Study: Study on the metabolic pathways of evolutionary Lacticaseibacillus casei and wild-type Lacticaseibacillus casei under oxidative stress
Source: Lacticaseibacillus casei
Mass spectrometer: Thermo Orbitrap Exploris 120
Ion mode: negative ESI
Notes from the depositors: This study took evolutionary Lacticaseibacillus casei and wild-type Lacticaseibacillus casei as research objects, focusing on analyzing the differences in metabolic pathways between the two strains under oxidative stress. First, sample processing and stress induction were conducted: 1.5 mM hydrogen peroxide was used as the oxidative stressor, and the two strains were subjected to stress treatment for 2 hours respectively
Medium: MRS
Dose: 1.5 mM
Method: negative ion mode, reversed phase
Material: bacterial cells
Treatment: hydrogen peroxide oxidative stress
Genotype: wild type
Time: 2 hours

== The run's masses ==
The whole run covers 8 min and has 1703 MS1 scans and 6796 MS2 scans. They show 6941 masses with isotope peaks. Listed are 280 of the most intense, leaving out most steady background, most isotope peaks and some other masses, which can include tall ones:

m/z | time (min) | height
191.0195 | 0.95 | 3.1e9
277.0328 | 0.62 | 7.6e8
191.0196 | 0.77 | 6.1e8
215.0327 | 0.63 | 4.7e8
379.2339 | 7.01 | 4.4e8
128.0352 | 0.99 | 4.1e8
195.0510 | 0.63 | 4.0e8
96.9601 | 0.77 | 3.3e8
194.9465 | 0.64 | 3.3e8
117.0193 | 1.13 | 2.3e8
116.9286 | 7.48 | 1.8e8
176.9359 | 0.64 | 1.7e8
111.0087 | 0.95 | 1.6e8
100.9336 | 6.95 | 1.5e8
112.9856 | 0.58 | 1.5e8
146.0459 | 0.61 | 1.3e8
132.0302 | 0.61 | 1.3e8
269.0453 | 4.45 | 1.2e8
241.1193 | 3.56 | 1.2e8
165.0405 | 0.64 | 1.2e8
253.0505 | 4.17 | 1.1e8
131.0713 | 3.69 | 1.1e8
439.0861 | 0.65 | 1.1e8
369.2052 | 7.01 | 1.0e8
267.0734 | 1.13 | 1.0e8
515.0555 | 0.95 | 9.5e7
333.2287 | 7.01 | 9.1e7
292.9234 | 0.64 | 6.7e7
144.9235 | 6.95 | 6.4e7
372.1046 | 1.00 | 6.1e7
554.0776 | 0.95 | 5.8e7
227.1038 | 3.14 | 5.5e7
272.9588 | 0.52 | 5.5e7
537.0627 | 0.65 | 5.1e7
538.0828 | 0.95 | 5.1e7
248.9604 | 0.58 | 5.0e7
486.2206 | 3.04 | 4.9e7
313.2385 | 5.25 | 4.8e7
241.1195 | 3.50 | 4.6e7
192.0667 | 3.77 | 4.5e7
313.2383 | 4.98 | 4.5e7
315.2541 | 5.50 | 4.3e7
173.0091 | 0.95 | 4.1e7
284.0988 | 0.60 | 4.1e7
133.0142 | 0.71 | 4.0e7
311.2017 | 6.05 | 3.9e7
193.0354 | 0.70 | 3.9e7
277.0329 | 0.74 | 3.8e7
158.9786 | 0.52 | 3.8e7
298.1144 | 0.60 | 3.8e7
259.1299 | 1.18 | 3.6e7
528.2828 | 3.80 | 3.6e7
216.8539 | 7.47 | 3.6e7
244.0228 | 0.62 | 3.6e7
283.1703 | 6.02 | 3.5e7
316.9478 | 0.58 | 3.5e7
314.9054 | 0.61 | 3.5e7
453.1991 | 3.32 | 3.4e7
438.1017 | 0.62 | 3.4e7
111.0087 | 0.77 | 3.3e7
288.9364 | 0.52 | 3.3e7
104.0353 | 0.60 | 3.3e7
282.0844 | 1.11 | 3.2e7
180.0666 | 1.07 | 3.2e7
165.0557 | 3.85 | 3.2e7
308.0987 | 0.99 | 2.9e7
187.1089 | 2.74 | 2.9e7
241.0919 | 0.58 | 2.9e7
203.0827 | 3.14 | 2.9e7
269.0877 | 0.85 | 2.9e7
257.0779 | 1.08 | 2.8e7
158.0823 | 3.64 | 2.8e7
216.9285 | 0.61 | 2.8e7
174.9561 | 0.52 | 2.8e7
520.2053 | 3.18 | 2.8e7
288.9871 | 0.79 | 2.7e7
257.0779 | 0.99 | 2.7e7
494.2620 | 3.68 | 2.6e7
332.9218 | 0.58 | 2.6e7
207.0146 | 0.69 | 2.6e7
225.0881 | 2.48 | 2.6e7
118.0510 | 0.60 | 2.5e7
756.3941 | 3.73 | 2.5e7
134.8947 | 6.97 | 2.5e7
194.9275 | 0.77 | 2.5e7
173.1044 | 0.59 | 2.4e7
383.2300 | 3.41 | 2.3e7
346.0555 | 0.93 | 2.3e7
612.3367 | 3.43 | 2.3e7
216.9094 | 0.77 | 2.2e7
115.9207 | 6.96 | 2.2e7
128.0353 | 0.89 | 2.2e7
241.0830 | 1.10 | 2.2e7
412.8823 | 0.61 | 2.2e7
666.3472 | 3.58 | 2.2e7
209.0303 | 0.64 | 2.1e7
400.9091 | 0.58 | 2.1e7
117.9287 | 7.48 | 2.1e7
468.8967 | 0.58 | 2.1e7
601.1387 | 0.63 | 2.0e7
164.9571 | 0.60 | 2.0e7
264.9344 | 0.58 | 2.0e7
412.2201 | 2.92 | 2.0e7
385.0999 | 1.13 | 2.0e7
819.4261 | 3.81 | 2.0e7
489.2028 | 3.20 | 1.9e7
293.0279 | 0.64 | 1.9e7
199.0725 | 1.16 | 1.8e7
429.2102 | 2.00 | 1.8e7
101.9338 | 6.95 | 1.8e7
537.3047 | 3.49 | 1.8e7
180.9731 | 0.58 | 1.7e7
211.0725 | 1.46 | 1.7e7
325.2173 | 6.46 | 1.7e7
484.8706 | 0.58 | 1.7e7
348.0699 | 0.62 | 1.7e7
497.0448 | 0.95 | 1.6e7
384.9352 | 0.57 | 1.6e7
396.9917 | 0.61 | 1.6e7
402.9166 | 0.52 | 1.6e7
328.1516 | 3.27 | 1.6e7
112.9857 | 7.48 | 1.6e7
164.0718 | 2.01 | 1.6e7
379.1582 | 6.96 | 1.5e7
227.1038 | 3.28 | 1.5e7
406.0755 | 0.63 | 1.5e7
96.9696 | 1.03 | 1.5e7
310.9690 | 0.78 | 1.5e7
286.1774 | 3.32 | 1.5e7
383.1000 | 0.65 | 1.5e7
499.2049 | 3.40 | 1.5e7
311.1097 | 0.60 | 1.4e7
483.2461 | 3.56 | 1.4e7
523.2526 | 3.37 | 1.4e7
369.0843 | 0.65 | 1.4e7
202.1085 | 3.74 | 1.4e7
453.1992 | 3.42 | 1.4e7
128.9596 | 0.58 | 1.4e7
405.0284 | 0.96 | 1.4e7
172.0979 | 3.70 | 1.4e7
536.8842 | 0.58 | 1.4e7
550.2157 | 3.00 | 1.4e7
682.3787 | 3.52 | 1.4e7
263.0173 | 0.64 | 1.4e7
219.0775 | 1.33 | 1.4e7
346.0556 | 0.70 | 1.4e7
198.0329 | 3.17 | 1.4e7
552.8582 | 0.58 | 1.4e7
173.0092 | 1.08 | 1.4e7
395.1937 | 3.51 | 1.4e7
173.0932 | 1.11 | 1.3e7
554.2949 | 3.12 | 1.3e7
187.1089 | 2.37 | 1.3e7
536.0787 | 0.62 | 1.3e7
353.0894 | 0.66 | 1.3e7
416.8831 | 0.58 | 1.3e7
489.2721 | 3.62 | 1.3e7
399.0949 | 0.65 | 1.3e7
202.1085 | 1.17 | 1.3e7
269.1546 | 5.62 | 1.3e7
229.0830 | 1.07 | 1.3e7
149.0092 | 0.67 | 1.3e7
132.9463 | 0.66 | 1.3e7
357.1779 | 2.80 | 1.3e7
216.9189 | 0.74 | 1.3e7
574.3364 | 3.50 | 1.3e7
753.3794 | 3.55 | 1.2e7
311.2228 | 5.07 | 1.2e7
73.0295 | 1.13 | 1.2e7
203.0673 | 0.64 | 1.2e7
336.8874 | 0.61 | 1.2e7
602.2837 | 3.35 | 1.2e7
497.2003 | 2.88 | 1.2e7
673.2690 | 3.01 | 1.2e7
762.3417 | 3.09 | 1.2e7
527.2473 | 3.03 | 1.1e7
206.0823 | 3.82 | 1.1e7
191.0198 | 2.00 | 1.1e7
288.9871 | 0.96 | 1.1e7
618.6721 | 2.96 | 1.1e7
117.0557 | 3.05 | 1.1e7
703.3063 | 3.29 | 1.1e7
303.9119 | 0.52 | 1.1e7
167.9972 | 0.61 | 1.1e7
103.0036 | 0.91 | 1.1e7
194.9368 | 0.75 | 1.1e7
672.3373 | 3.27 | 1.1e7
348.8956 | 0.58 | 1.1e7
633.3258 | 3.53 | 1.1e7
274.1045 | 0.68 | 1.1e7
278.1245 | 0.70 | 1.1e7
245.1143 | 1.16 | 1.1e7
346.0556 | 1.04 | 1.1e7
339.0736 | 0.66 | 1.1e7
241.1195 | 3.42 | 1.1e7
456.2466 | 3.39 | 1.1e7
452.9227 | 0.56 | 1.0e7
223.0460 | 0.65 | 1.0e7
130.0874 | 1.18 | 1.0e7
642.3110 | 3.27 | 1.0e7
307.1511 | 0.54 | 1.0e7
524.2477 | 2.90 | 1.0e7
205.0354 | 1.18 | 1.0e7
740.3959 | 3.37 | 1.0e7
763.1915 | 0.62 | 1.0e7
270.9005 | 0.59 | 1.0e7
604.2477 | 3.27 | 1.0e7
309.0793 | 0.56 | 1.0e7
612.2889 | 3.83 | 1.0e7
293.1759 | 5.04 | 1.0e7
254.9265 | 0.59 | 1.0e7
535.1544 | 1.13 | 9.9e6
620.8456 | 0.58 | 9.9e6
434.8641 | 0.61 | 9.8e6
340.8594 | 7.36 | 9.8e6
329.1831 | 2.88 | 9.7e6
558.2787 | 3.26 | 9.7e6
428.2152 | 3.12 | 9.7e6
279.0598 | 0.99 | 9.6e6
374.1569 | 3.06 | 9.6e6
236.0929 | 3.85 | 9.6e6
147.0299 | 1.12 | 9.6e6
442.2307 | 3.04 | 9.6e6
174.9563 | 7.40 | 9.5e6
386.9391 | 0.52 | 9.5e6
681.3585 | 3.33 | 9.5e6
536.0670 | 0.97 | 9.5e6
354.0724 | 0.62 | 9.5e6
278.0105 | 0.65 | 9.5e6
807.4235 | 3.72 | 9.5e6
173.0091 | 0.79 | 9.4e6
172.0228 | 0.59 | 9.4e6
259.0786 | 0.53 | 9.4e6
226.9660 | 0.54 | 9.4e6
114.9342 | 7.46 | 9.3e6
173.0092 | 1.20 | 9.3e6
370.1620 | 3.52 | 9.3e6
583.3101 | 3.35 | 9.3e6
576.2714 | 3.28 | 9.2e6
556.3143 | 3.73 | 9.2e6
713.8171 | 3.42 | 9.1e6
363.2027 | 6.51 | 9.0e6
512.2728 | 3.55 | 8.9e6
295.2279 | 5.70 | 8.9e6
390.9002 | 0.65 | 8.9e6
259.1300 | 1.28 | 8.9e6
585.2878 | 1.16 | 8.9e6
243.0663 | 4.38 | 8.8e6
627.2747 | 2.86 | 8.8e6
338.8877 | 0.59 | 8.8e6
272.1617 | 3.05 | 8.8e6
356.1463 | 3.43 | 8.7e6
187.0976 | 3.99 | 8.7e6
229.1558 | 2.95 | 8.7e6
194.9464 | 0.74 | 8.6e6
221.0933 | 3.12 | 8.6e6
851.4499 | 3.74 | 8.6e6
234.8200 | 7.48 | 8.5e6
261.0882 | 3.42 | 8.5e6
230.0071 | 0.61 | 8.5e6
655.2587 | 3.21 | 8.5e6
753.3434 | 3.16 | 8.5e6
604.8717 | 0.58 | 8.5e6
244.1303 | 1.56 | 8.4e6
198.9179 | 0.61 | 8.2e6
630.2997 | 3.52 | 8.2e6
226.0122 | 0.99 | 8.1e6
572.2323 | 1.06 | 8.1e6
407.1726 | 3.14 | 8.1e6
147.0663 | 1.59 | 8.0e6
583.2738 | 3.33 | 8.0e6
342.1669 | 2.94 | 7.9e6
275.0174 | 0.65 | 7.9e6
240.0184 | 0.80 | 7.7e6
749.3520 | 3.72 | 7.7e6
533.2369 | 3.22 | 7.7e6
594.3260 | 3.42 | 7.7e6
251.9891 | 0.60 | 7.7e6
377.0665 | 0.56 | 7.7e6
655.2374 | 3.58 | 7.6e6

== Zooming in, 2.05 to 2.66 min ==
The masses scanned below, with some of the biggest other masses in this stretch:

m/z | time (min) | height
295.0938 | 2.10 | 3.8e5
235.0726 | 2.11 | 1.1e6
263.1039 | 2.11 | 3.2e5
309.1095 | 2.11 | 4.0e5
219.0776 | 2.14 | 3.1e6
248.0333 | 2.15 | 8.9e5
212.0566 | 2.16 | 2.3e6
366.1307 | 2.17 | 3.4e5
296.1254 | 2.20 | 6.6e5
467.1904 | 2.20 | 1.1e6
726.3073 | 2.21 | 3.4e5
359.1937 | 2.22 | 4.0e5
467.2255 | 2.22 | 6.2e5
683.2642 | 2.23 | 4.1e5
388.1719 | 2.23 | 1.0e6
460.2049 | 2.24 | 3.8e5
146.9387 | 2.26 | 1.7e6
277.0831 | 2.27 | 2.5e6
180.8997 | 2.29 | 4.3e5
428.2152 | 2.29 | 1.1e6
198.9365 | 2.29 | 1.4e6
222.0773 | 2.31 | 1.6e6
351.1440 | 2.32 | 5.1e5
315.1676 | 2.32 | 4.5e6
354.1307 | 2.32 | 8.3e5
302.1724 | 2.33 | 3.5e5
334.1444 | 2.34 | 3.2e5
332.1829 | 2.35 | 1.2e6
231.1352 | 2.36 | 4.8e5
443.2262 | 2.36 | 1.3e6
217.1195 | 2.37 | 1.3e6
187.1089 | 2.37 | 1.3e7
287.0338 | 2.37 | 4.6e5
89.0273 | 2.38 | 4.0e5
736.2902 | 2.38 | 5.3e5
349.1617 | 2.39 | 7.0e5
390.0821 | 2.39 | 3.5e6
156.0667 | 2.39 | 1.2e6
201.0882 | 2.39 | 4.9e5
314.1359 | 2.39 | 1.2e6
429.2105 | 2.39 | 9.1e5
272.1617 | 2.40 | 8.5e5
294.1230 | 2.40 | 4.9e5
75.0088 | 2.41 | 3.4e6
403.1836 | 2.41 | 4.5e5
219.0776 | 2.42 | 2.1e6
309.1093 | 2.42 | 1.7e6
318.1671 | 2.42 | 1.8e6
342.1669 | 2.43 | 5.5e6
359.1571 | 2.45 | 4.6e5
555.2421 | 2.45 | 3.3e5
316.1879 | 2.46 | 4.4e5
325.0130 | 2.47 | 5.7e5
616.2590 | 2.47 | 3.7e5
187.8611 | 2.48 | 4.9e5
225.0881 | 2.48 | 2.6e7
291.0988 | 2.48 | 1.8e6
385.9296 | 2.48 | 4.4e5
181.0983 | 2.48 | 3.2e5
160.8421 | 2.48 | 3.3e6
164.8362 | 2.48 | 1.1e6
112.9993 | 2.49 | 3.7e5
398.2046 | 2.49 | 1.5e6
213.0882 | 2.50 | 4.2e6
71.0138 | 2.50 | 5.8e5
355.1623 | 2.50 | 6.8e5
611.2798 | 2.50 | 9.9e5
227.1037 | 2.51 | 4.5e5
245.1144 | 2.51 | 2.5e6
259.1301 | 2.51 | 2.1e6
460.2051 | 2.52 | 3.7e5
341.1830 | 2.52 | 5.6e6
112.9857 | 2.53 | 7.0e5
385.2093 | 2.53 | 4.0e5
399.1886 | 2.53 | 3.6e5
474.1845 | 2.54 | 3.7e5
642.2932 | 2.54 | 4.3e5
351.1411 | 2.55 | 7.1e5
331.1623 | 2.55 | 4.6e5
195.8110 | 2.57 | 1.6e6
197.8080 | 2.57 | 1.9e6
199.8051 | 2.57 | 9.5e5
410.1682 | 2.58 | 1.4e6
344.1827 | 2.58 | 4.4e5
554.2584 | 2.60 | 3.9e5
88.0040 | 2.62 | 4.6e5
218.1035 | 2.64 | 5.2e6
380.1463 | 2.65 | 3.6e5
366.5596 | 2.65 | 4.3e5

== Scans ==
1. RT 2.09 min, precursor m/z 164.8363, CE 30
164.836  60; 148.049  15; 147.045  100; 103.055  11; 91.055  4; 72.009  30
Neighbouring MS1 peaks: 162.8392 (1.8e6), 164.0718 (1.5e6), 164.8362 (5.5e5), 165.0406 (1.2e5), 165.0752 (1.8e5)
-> Not annotated. The spectrum may be mixed.

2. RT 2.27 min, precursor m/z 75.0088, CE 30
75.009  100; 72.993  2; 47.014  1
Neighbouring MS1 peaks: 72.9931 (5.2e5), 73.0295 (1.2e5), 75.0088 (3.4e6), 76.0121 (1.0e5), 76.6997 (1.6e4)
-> Composition C2H3O3-; not identified further. Possibly formed in the source.

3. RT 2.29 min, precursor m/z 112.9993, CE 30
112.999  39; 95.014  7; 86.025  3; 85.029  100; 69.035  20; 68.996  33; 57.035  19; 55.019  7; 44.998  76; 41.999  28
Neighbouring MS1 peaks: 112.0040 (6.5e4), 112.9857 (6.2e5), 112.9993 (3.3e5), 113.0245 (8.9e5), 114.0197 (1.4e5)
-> Likely formula C3H2N2O3 ([M-H]-, ion C3HN2O3-). The spectrum may be mixed.

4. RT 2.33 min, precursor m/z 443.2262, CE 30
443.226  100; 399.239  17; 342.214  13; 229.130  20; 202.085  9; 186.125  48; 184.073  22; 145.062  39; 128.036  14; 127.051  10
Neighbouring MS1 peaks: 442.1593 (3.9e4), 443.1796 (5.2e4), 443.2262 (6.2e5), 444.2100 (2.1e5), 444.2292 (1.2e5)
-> [M-H]- of C18H32N6O7; a weak lead is CCC(C)C(NC(=O)CN)C(=O)NC(C)C(=O)NCC(=O)NC(CCC(N)=O)C(=O)O or something close to it. Confidence 0.51.
Candidates for C18H32N6O7 [M-H]-, with the chance of each:
0.32 CCC(C)C(NC(=O)CN)C(=O)NC(C)C(=O)NCC(=O)NC(CCC(N)=O)C(=O)O
0.04 CC(C)CC(NC(=O)CN)C(=O)NC(C)C(=O)NCC(=O)NC(CCC(N)=O)C(=O)O (in silico)
0.64 none of these
Peak assignments:
127.051 C5H7N2O2-
128.036 C5H6NO3-
145.062 C5H9N2O3-
184.073 C7H10N3O3-
186.125 C8H16N3O2-
229.130 C9H17N4O3-
342.214 C15H28N5O4-
443.226 C18H31N6O7- precursor

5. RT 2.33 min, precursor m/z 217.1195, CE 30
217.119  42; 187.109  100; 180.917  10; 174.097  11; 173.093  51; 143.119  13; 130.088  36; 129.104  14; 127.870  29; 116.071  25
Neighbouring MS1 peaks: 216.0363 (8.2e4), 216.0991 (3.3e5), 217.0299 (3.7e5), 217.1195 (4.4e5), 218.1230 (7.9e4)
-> Likely formula C9H18N2O4 ([M-H]-, ion C9H17N2O4-). Confidence 0.97. Class: Carboxylic acids and derivatives.
Candidates for C9H18N2O4 [M-H]-, with the chance of each:
0.23 Serylleucine, CC(C)CC(NC(=O)C(N)CO)C(=O)O
0.06 Ser-Ile, CCC(C)C(NC(=O)C(N)CO)C(=O)O
0.71 none of these
Peak assignments:
116.071 C5H10NO2-
129.104 C6H13N2O- (C3H4O3 lost)
130.088 C6H12NO2- (C3H5NO2 lost)
143.119 C7H15N2O- (C2H2O3 lost)
173.093 C7H13N2O3- (C2H4O lost)
187.109 C8H15N2O3- (CH2O lost)
217.119 C9H17N2O4- precursor

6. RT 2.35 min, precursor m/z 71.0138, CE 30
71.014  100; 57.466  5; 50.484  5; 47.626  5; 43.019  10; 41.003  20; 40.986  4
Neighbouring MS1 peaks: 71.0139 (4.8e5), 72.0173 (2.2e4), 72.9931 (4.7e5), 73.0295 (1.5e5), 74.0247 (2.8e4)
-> Composition C3H3O2-; not identified further. Confidence 0.95.
Candidates for C3H4O2 [M-H]-, with the chance of each:
0.17 Acrylic acid, C=CC(=O)O
0.83 none of these
Peak assignments:
41.003 C2HO- (CH2O lost)
43.019 C2H3O- (CO lost)
71.014 C3H3O2- precursor

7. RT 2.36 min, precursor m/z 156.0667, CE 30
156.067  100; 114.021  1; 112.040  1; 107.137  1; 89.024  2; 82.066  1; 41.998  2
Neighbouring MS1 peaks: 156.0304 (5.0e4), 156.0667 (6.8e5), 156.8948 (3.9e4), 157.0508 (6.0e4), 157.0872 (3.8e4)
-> Likely formula C7H11NO3 ([M-H]-, ion C7H10NO3-). Confidence 0.93.
Peak assignments:
41.998 CNO-
82.066 C5H8N- (C2H2O3 lost)
89.024 C3H5O3- (C4H5N lost)
112.040 C5H6NO2- (C2H4O lost)
156.067 C7H10NO3- precursor

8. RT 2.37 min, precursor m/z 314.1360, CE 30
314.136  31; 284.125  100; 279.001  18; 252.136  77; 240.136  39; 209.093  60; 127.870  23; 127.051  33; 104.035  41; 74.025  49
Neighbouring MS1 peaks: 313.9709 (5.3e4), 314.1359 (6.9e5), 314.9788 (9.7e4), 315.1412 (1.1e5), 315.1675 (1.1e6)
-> Composition C13H20N3O6-; not identified further. Confidence 1.00. Class: Polypeptides. Possibly formed in the source.
Peak assignments:
74.025 C2H4NO2-
104.035 C3H6NO3-
127.051 C5H7N2O2-
209.093 C10H13N2O3-
240.136 C11H18N3O3- (C2H2O3 lost)
252.136 C12H18N3O3- (CH2O3 lost)
284.125 C12H18N3O5- (CH2O lost)
314.136 C13H20N3O6- precursor

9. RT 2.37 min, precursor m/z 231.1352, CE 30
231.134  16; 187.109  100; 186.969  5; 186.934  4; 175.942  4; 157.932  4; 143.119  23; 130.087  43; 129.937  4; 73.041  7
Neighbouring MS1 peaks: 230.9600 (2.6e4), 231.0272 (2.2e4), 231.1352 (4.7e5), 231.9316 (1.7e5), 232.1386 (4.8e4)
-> Composition C10H19N2O4-; not identified further. Confidence 1.00. Class: Carboxylic acids and derivatives.
Peak assignments:
73.041 C2H5N2O-
130.087 C6H12NO2-
143.119 C7H15N2O- (C3H4O3 lost)
187.109 C8H15N2O3- (C2H4O lost)
231.134 C10H19N2O4- precursor

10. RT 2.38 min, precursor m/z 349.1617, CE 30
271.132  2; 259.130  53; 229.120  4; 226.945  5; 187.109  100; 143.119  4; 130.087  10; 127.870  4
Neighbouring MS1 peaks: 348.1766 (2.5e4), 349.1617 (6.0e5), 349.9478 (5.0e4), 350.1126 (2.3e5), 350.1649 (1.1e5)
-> Composition C14H25N2O8-; not identified further. Confidence 1.00. Class: Carboxylic acids and derivatives.
Peak assignments:
130.087 C6H12NO2-
187.109 C8H15N2O3-
259.130 C11H19N2O5- (C3H6O3 lost)

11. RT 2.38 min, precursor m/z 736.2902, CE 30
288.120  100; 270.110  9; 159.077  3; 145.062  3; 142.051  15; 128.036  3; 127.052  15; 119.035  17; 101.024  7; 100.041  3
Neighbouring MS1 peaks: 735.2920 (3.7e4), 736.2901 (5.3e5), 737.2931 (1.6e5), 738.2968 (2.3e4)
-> [M-H]- of C29H47N5O17; a weak lead is (NAG)(DAM)-Aq, CC(=O)NC1C(OC2C(COC(C)=O)OC(O)C(NC(C)=O)C2OC(C)C(=O)NC(C)C(=O)NC(CCC(=O)O)C(N)=O)OC(CO)C(O)C1O or something close to it. Confidence 0.50. Class: Carboxylic acids and derivatives.
Peak assignments:
101.024 C4H5O3-
119.035 C4H7O4-
127.052 C5H7N2O2-
142.051 C6H8NO3-
270.110 C11H16N3O5-
288.120 C11H18N3O6-

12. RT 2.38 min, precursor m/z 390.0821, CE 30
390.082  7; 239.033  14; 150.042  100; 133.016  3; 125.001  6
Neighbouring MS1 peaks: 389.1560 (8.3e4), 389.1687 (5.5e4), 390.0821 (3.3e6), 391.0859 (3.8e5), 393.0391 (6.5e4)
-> Likely formula C12H18N5O8P ([M-H]-, ion C12H17N5O8P-). Confidence 0.99. Class: Purine nucleotides.
Candidates for C12H18N5O8P [M-H]-, with the chance of each:
0.15 CCOP(=O)(O)OC1C(CO)OC(n2cnc3c(=O)[nH]c(N)nc32)C1O
0.85 none of these
Peak assignments:
125.001 C2H6O4P-
150.042 C5H4N5O-
239.033 C7H12O7P-
390.082 C12H17N5O8P- precursor

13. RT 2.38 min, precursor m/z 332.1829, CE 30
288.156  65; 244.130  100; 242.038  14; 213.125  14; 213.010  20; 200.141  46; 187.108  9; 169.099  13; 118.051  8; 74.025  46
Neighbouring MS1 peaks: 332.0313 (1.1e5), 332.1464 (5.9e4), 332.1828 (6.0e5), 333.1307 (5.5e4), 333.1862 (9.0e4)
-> Composition C14H26N3O6-; not identified further. Confidence 1.00. Class: Polypeptides.
Peak assignments:
74.025 C2H4NO2-
118.051 C4H8NO3-
169.099 C8H13N2O2-
187.108 C8H15N2O3-
200.141 C9H18N3O2-
213.125 C10H17N2O3-
244.130 C10H18N3O4- (C4H8O2 lost)
288.156 C12H22N3O5- (C2H4O lost)

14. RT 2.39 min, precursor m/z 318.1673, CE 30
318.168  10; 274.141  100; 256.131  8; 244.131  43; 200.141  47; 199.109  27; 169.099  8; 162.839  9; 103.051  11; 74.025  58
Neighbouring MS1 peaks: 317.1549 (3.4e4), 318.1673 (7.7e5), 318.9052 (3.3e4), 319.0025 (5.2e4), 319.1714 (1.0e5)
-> Composition C13H24N3O6-; not identified further. Confidence 1.00.
Peak assignments:
74.025 C2H4NO2-
103.051 C3H7N2O2-
169.099 C8H13N2O2-
199.109 C9H15N2O3-
200.141 C9H18N3O2-
244.131 C10H18N3O4- (C3H6O2 lost)
256.131 C11H18N3O4- (C2H6O2 lost)
274.141 C11H20N3O5- (C2H4O lost)
318.168 C13H24N3O6- precursor

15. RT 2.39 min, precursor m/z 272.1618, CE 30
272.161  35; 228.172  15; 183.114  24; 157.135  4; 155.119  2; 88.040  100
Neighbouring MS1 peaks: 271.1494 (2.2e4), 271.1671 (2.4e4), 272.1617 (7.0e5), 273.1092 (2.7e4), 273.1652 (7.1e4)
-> Composition C12H22N3O4-; not identified further. Possibly formed in the source. Confidence 1.00.
Peak assignments:
88.040 C3H6NO2-
183.114 C9H15N2O2- (C3H7NO2 lost)
228.172 C11H22N3O2- (CO2 lost)
272.161 C12H22N3O4- precursor

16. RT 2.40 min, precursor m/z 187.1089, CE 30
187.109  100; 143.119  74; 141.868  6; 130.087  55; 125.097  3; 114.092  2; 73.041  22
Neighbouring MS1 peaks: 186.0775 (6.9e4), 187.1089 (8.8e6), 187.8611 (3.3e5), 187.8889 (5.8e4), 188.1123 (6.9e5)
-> Composition C8H15N2O3-; not identified further. Confidence 1.00. Class: Carboxylic acids and derivatives. Possibly formed in the source.
Peak assignments:
73.041 C2H5N2O-
130.087 C6H12NO2- (C2H3NO lost)
143.119 C7H15N2O- (CO2 lost)
187.109 C8H15N2O3- precursor

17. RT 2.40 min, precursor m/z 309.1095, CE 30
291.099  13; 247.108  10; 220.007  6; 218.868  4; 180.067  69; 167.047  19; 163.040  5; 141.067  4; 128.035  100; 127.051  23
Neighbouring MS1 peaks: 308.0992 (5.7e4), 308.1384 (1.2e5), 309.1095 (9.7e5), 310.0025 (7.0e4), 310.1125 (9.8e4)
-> [M-H]-, C14H18N2O6, NC(CCC(=O)NC(Cc1ccc(O)cc1)C(=O)O)C(=O)O, Glutamyltyrosine [level 2]. (Organic acids and derivatives / Carboxylic acids and derivatives).
Peak assignments:
127.051 C5H7N2O2-
128.035 C5H6NO3-
141.067 C6H9N2O2-
163.040 C9H7O3-
167.047 C7H7N2O3-
180.067 C9H10NO3-
247.108 C13H15N2O3- (CH2O3 lost)
291.099 C14H15N2O5- (H2O lost)

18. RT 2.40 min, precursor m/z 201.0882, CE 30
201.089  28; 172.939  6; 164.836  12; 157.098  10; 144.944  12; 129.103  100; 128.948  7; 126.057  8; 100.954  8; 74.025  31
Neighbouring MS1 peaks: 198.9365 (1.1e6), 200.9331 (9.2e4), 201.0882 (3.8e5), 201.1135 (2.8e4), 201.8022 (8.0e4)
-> Likely formula C8H14N2O4 ([M-H]-, ion C8H13N2O4-). Confidence 0.99. Class: Carboxylic acids and derivatives.
Candidates for C8H14N2O4 [M-H]-, with the chance of each:
0.36 2-[[(2S)-2-formamido-3-methylbutanoyl]amino]acetic acid, CC(C)C(NC=O)C(=O)NCC(=O)O
0.64 none of these
Peak assignments:
74.025 C2H4NO2-
126.057 C6H8NO2- (C2H5NO2 lost)
129.103 C6H13N2O- (C2O3 lost)
157.098 C7H13N2O2- (CO2 lost)
201.089 C8H13N2O4- precursor

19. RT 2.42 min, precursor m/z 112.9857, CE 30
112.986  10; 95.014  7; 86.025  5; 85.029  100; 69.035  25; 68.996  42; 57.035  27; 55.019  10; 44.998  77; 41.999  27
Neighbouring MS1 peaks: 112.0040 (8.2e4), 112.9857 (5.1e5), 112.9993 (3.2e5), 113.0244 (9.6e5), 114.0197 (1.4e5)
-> Composition C2F3O2-; not identified further. Some main peaks are unassigned, so the spectrum may be mixed. The spectrum may be mixed.

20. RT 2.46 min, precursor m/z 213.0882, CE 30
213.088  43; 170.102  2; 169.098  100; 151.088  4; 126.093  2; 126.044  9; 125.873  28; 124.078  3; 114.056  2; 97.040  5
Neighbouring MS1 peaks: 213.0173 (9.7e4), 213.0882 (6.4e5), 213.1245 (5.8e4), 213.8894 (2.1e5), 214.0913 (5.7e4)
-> Composition C9H13N2O4-; not identified further. Confidence 1.00.
Peak assignments:
97.040 C4H5N2O-
151.088 C8H11N2O- (CH2O3 lost)
169.098 C8H13N2O2- (CO2 lost)
213.088 C9H13N2O4- precursor

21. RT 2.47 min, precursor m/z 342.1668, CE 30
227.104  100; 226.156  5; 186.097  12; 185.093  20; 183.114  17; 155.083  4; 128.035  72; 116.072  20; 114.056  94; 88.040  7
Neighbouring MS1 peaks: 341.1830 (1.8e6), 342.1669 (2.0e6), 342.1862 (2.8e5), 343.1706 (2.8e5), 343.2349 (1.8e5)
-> Composition C15H24N3O6-; not identified further. Confidence 0.99. Class: Carboxylic acids and derivatives.
Peak assignments:
88.040 C3H6NO2-
114.056 C5H8NO2-
116.072 C5H10NO2-
128.035 C5H6NO3-
155.083 C7H11N2O2-
183.114 C9H15N2O2-
185.093 C8H13N2O3-
226.156 C11H20N3O2-
227.104 C10H15N2O4-

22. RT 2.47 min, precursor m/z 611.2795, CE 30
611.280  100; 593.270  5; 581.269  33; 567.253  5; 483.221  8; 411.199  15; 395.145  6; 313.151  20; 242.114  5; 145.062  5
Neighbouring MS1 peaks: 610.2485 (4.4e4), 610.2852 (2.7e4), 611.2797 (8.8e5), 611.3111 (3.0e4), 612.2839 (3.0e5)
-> Likely formula C25H40N8O10 ([M-H]-, ion C25H39N8O10-). Confidence 0.83.
Peak assignments:
145.062 C5H9N2O3-
242.114 C10H16N3O4-
313.151 C13H21N4O5-
395.145 C18H23N2O8-
483.221 C20H31N6O8-
567.253 C23H35N8O9- (C2H4O lost)
581.269 C24H37N8O9- (CH2O lost)
593.270 C25H37N8O9- (H2O lost)
611.280 C25H39N8O10- precursor

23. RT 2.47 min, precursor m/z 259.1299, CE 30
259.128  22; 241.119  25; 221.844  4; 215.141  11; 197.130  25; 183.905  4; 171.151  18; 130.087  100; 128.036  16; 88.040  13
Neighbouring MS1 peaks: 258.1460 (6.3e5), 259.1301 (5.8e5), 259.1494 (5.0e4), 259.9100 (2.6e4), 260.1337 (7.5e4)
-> [M-H]- of C11H20N2O5; a weak lead is Leu-Glu, CC(C)CC(N)C(=O)NC(CCC(=O)O)C(=O)O or something close to it. Confidence 0.67. Class: Carboxylic acids and derivatives.
Candidates for C11H20N2O5 [M-H]-, with the chance of each:
0.10 Leu-Glu, CC(C)CC(N)C(=O)NC(CCC(=O)O)C(=O)O
0.07 Isoleucylglutamate, CCC(C)C(N)C(=O)NC(CCC(=O)O)C(=O)O
0.83 none of these
Peak assignments:
88.040 C3H6NO2-
128.036 C5H6NO3-
130.087 C6H12NO2-
171.151 C9H19N2O- (C2O4 lost)
197.130 C10H17N2O2- (CH2O3 lost)
215.141 C10H19N2O3- (CO2 lost)
241.119 C11H17N2O4- (H2O lost)
259.128 C11H19N2O5- precursor

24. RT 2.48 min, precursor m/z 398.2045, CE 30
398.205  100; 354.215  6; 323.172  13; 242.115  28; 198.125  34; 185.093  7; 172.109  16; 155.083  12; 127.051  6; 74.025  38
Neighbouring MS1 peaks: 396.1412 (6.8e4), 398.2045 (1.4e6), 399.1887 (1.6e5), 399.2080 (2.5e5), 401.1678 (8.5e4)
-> Likely formula C17H29N5O6 ([M-H]-, ion C17H28N5O6-). Confidence 0.99. Class: Polypeptides.
Candidates for C17H29N5O6 [M-H]-, with the chance of each:
0.17 CC(NC(=O)C1CCCN1C(=O)CNC(=O)C(N)C(C)C)C(=O)NCC(=O)O (in silico)
0.83 none of these
Peak assignments:
74.025 C2H4NO2-
127.051 C5H7N2O2-
155.083 C7H11N2O2-
172.109 C7H14N3O2-
185.093 C8H13N2O3-
198.125 C9H16N3O2-
242.115 C10H16N3O4-
323.172 C15H23N4O4- (C2H5NO2 lost)
354.215 C16H28N5O4- (CO2 lost)
398.205 C17H28N5O6- precursor

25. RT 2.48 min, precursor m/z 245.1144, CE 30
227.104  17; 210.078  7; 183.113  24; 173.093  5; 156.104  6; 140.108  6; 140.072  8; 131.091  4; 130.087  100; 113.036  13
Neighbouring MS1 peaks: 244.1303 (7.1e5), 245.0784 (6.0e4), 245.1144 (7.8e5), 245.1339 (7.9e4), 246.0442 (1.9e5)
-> Likely formula C10H18N2O5 ([M-H]-, ion C10H17N2O5-). Confidence 0.99. Class: Carboxylic acids and derivatives.
Candidates for C10H18N2O5 [M-H]-, with the chance of each:
0.16 aspartylleucine, CC(C)CC(NC(=O)C(N)CC(=O)O)C(=O)O
0.14 Asp-Ile, CCC(C)C(NC(=O)C(N)CC(=O)O)C(=O)O
0.70 none of these
Peak assignments:
113.036 C4H5N2O2-
130.087 C6H12NO2-
140.072 C7H10NO2-
140.108 C8H14NO-
173.093 C7H13N2O3- (C3H4O2 lost)
183.113 C9H15N2O2- (CH2O3 lost)
210.078 C10H12NO4- (H2O + NH3 lost)
227.104 C10H15N2O4- (H2O lost)

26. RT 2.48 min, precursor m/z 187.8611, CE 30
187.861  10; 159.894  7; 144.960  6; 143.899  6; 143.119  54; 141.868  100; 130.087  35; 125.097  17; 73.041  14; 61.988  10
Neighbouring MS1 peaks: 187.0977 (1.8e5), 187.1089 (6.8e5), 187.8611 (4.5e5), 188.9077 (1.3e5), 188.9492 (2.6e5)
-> Likely inorganic or metal-containing ion. A better scan would help confirm this. Confidence 0.78. The spectrum may be mixed.

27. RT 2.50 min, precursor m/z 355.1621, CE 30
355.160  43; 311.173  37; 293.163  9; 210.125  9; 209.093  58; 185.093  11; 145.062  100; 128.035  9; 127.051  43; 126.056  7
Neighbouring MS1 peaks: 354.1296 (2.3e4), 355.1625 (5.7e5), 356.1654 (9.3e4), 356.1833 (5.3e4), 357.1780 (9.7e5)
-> Composition C15H23N4O6-; not identified further. Confidence 1.00.
Peak assignments:
126.056 C6H8NO2-
127.051 C5H7N2O2-
128.035 C5H6NO3-
145.062 C5H9N2O3-
185.093 C8H13N2O3-
209.093 C10H13N2O3-
210.125 C10H16N3O2-
311.173 C14H23N4O4- (CO2 lost)
355.160 C15H23N4O6- precursor

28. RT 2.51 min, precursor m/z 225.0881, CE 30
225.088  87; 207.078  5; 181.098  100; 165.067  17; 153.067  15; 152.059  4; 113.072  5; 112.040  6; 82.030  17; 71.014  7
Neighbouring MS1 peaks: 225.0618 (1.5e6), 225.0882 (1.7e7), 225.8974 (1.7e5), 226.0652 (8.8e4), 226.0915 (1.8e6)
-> Composition C10H13N2O4-; not identified further. Confidence 1.00. Class: Carboxylic acids and derivatives.
Peak assignments:
71.014 C3H3O2-
82.030 C4H4NO-
112.040 C5H6NO2-
113.072 C5H9N2O-
153.067 C7H9N2O2- (C3H4O2 lost)
165.067 C8H9N2O2- (C2H4O2 lost)
181.098 C9H13N2O2- (CO2 lost)
207.078 C10H11N2O3- (H2O lost)
225.088 C10H13N2O4- precursor

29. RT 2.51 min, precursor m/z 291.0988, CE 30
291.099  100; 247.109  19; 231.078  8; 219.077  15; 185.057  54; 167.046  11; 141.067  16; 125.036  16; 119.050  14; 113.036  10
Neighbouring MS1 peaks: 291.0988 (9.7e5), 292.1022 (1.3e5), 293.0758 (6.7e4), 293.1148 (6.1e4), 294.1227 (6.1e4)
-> Composition C14H15N2O5-; not identified further. Confidence 1.00. Class: Carboxylic acids and derivatives.
Peak assignments:
113.036 C4H5N2O2-
119.050 C8H7O-
125.036 C5H5N2O2-
141.067 C6H9N2O2-
167.046 C7H7N2O3-
185.057 C7H9N2O4-
219.077 C11H11N2O3- (C3H4O2 lost)
231.078 C12H11N2O3- (C2H4O2 lost)
247.109 C13H15N2O3- (CO2 lost)
291.099 C14H15N2O5- precursor

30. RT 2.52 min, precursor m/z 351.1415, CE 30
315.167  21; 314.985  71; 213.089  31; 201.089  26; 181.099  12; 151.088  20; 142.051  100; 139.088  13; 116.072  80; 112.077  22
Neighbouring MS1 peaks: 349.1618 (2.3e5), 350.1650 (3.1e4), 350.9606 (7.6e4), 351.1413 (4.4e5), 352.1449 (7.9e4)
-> Low-mass fragments fit 151.088 C8H11N2O-, 142.051 C6H8NO3-, 139.088 C7H11N2O-, 116.072 C5H10NO2-, 112.077 C6H10NO-.

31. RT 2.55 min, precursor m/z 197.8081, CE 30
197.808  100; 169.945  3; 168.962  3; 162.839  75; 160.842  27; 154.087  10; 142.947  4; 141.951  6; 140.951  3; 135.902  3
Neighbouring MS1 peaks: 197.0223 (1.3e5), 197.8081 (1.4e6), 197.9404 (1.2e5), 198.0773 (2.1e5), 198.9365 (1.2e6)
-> Likely inorganic or metal-containing ion. Confidence 0.80.

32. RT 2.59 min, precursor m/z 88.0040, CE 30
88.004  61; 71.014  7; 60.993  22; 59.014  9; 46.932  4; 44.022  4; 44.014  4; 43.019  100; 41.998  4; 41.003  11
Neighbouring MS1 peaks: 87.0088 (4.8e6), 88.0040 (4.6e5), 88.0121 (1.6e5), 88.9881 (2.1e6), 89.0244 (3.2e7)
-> Mass differences fit HCN to 60.993. Low-mass fragments fit 41.003 C2HO-.

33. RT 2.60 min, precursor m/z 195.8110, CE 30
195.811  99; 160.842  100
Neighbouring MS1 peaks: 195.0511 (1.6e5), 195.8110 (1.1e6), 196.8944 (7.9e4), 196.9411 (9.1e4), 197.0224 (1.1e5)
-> Likely inorganic or metal-containing ion. Confidence 0.80.

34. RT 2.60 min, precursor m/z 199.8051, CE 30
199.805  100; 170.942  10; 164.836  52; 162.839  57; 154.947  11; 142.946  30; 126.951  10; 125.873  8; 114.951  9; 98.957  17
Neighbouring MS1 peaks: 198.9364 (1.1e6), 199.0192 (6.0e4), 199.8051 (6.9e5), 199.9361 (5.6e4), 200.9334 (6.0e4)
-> Likely inorganic or metal-containing ion. Confidence 0.80.

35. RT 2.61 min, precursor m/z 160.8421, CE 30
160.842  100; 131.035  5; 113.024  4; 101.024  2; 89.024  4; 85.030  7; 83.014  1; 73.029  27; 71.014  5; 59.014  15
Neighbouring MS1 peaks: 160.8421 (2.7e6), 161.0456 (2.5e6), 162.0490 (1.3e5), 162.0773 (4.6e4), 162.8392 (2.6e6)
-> No confident match or formula.

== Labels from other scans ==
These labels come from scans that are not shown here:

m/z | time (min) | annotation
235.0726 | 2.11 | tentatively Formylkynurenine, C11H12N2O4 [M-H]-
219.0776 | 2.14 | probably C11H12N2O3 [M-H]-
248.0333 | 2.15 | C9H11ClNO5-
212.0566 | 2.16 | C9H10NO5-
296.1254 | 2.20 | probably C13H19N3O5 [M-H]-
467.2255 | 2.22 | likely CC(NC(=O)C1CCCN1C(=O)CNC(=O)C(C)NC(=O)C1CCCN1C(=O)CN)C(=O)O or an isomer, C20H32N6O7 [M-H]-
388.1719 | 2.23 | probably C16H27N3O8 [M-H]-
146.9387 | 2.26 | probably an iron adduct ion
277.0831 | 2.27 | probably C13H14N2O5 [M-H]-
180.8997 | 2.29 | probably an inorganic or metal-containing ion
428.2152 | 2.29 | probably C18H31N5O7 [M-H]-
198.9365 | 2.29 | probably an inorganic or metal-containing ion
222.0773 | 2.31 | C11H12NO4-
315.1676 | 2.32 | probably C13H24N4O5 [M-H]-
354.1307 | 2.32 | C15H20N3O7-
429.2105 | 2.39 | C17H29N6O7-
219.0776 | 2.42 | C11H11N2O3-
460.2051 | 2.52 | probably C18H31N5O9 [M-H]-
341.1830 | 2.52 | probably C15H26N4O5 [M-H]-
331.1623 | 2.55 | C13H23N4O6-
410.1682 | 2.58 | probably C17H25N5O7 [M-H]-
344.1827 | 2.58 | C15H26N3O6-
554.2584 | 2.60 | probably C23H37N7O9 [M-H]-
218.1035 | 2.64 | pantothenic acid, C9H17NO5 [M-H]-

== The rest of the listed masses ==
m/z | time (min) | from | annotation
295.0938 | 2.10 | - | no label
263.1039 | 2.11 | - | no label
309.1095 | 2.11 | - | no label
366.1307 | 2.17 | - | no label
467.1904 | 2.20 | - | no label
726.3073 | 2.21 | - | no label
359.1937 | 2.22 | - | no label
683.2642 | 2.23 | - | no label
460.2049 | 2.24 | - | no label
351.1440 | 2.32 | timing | probably [M+Cl]- of the molecule that gives 315.1676 (C13H24N4O5)
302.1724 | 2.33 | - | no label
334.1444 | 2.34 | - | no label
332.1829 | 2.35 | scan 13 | C14H26N3O6-
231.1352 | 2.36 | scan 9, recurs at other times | C10H19N2O4- (perhaps background, or a peak's tail)
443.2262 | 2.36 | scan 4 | tentatively CCC(C)C(NC(=O)CN)C(=O)NC(C)C(=O)NCC(=O)NC(CCC(N)=O)C(=O)O or an isomer, C18H32N6O7 [M-H]-
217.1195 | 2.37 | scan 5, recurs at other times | probably C9H18N2O4 [M-H]- (perhaps background, or a peak's tail)
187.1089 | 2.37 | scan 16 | C8H15N2O3-
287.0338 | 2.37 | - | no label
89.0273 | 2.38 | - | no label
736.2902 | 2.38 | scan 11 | tentatively (NAG)(DAM)-Aq or an isomer, C29H47N5O17 [M-H]-
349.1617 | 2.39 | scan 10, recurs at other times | C14H25N2O8- (perhaps background, or a peak's tail)
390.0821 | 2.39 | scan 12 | probably C12H18N5O8P [M-H]-
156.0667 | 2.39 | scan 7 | probably C7H11NO3 [M-H]-
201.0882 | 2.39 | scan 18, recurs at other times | probably C8H14N2O4 [M-H]- (perhaps background, or a peak's tail)
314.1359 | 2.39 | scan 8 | C13H20N3O6-
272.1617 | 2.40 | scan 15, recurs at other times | C12H22N3O4- (perhaps background, or a peak's tail)
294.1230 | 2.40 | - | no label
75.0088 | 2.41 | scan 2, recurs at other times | probably C2H3O3- (perhaps background, or a peak's tail)
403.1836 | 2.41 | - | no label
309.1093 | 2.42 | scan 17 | putatively Glutamyltyrosine, C14H18N2O6 [M-H]-
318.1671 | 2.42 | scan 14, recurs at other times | C13H24N3O6- (perhaps background, or a peak's tail)
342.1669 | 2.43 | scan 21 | C15H24N3O6-
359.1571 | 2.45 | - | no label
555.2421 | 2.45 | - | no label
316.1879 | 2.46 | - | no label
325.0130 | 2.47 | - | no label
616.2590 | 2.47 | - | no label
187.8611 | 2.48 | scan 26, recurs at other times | probably an inorganic or metal-containing ion (perhaps background, or a peak's tail)
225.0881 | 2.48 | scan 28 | C10H13N2O4-
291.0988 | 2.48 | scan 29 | C14H15N2O5-
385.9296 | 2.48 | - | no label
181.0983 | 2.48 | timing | probably an in-source fragment of the molecule that gives 225.0881 (C10H13N2O4-)
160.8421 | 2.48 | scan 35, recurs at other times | no label (perhaps background, or a peak's tail)
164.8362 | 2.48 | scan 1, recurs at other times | no label (perhaps background, or a peak's tail)
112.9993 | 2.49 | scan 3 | probably C3H2N2O3 [M-H]- (the spectrum may be mixed)
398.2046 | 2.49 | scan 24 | probably C17H29N5O6 [M-H]-
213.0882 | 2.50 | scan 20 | C9H13N2O4-
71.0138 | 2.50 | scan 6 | C3H3O2-
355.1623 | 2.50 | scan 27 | C15H23N4O6-
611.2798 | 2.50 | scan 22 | probably C25H40N8O10 [M-H]-
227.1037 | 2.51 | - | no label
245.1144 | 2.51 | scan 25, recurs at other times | probably C10H18N2O5 [M-H]- (perhaps background, or a peak's tail)
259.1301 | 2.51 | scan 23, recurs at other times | tentatively Leu-Glu or an isomer, C11H20N2O5 [M-H]- (perhaps background, or a peak's tail)
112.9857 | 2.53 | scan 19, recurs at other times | probably C2F3O2- (the spectrum may be mixed) (perhaps background, or a peak's tail)
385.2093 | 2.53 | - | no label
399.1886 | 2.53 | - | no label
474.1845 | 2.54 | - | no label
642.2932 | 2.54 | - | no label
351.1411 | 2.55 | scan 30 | no label
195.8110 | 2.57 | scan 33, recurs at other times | probably an inorganic or metal-containing ion (perhaps background, or a peak's tail)
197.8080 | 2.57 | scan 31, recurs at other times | probably an inorganic or metal-containing ion (perhaps background, or a peak's tail)
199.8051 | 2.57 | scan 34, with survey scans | probably an isotope peak of 197.8080
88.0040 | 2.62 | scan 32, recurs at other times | no label (perhaps background, or a peak's tail)
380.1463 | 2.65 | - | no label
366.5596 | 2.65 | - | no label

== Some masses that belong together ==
- At 2.32 min, 2 masses probably come from one molecule, C13H24N4O5: 315.1676 [M-H]- and 351.1440 [M+Cl]-.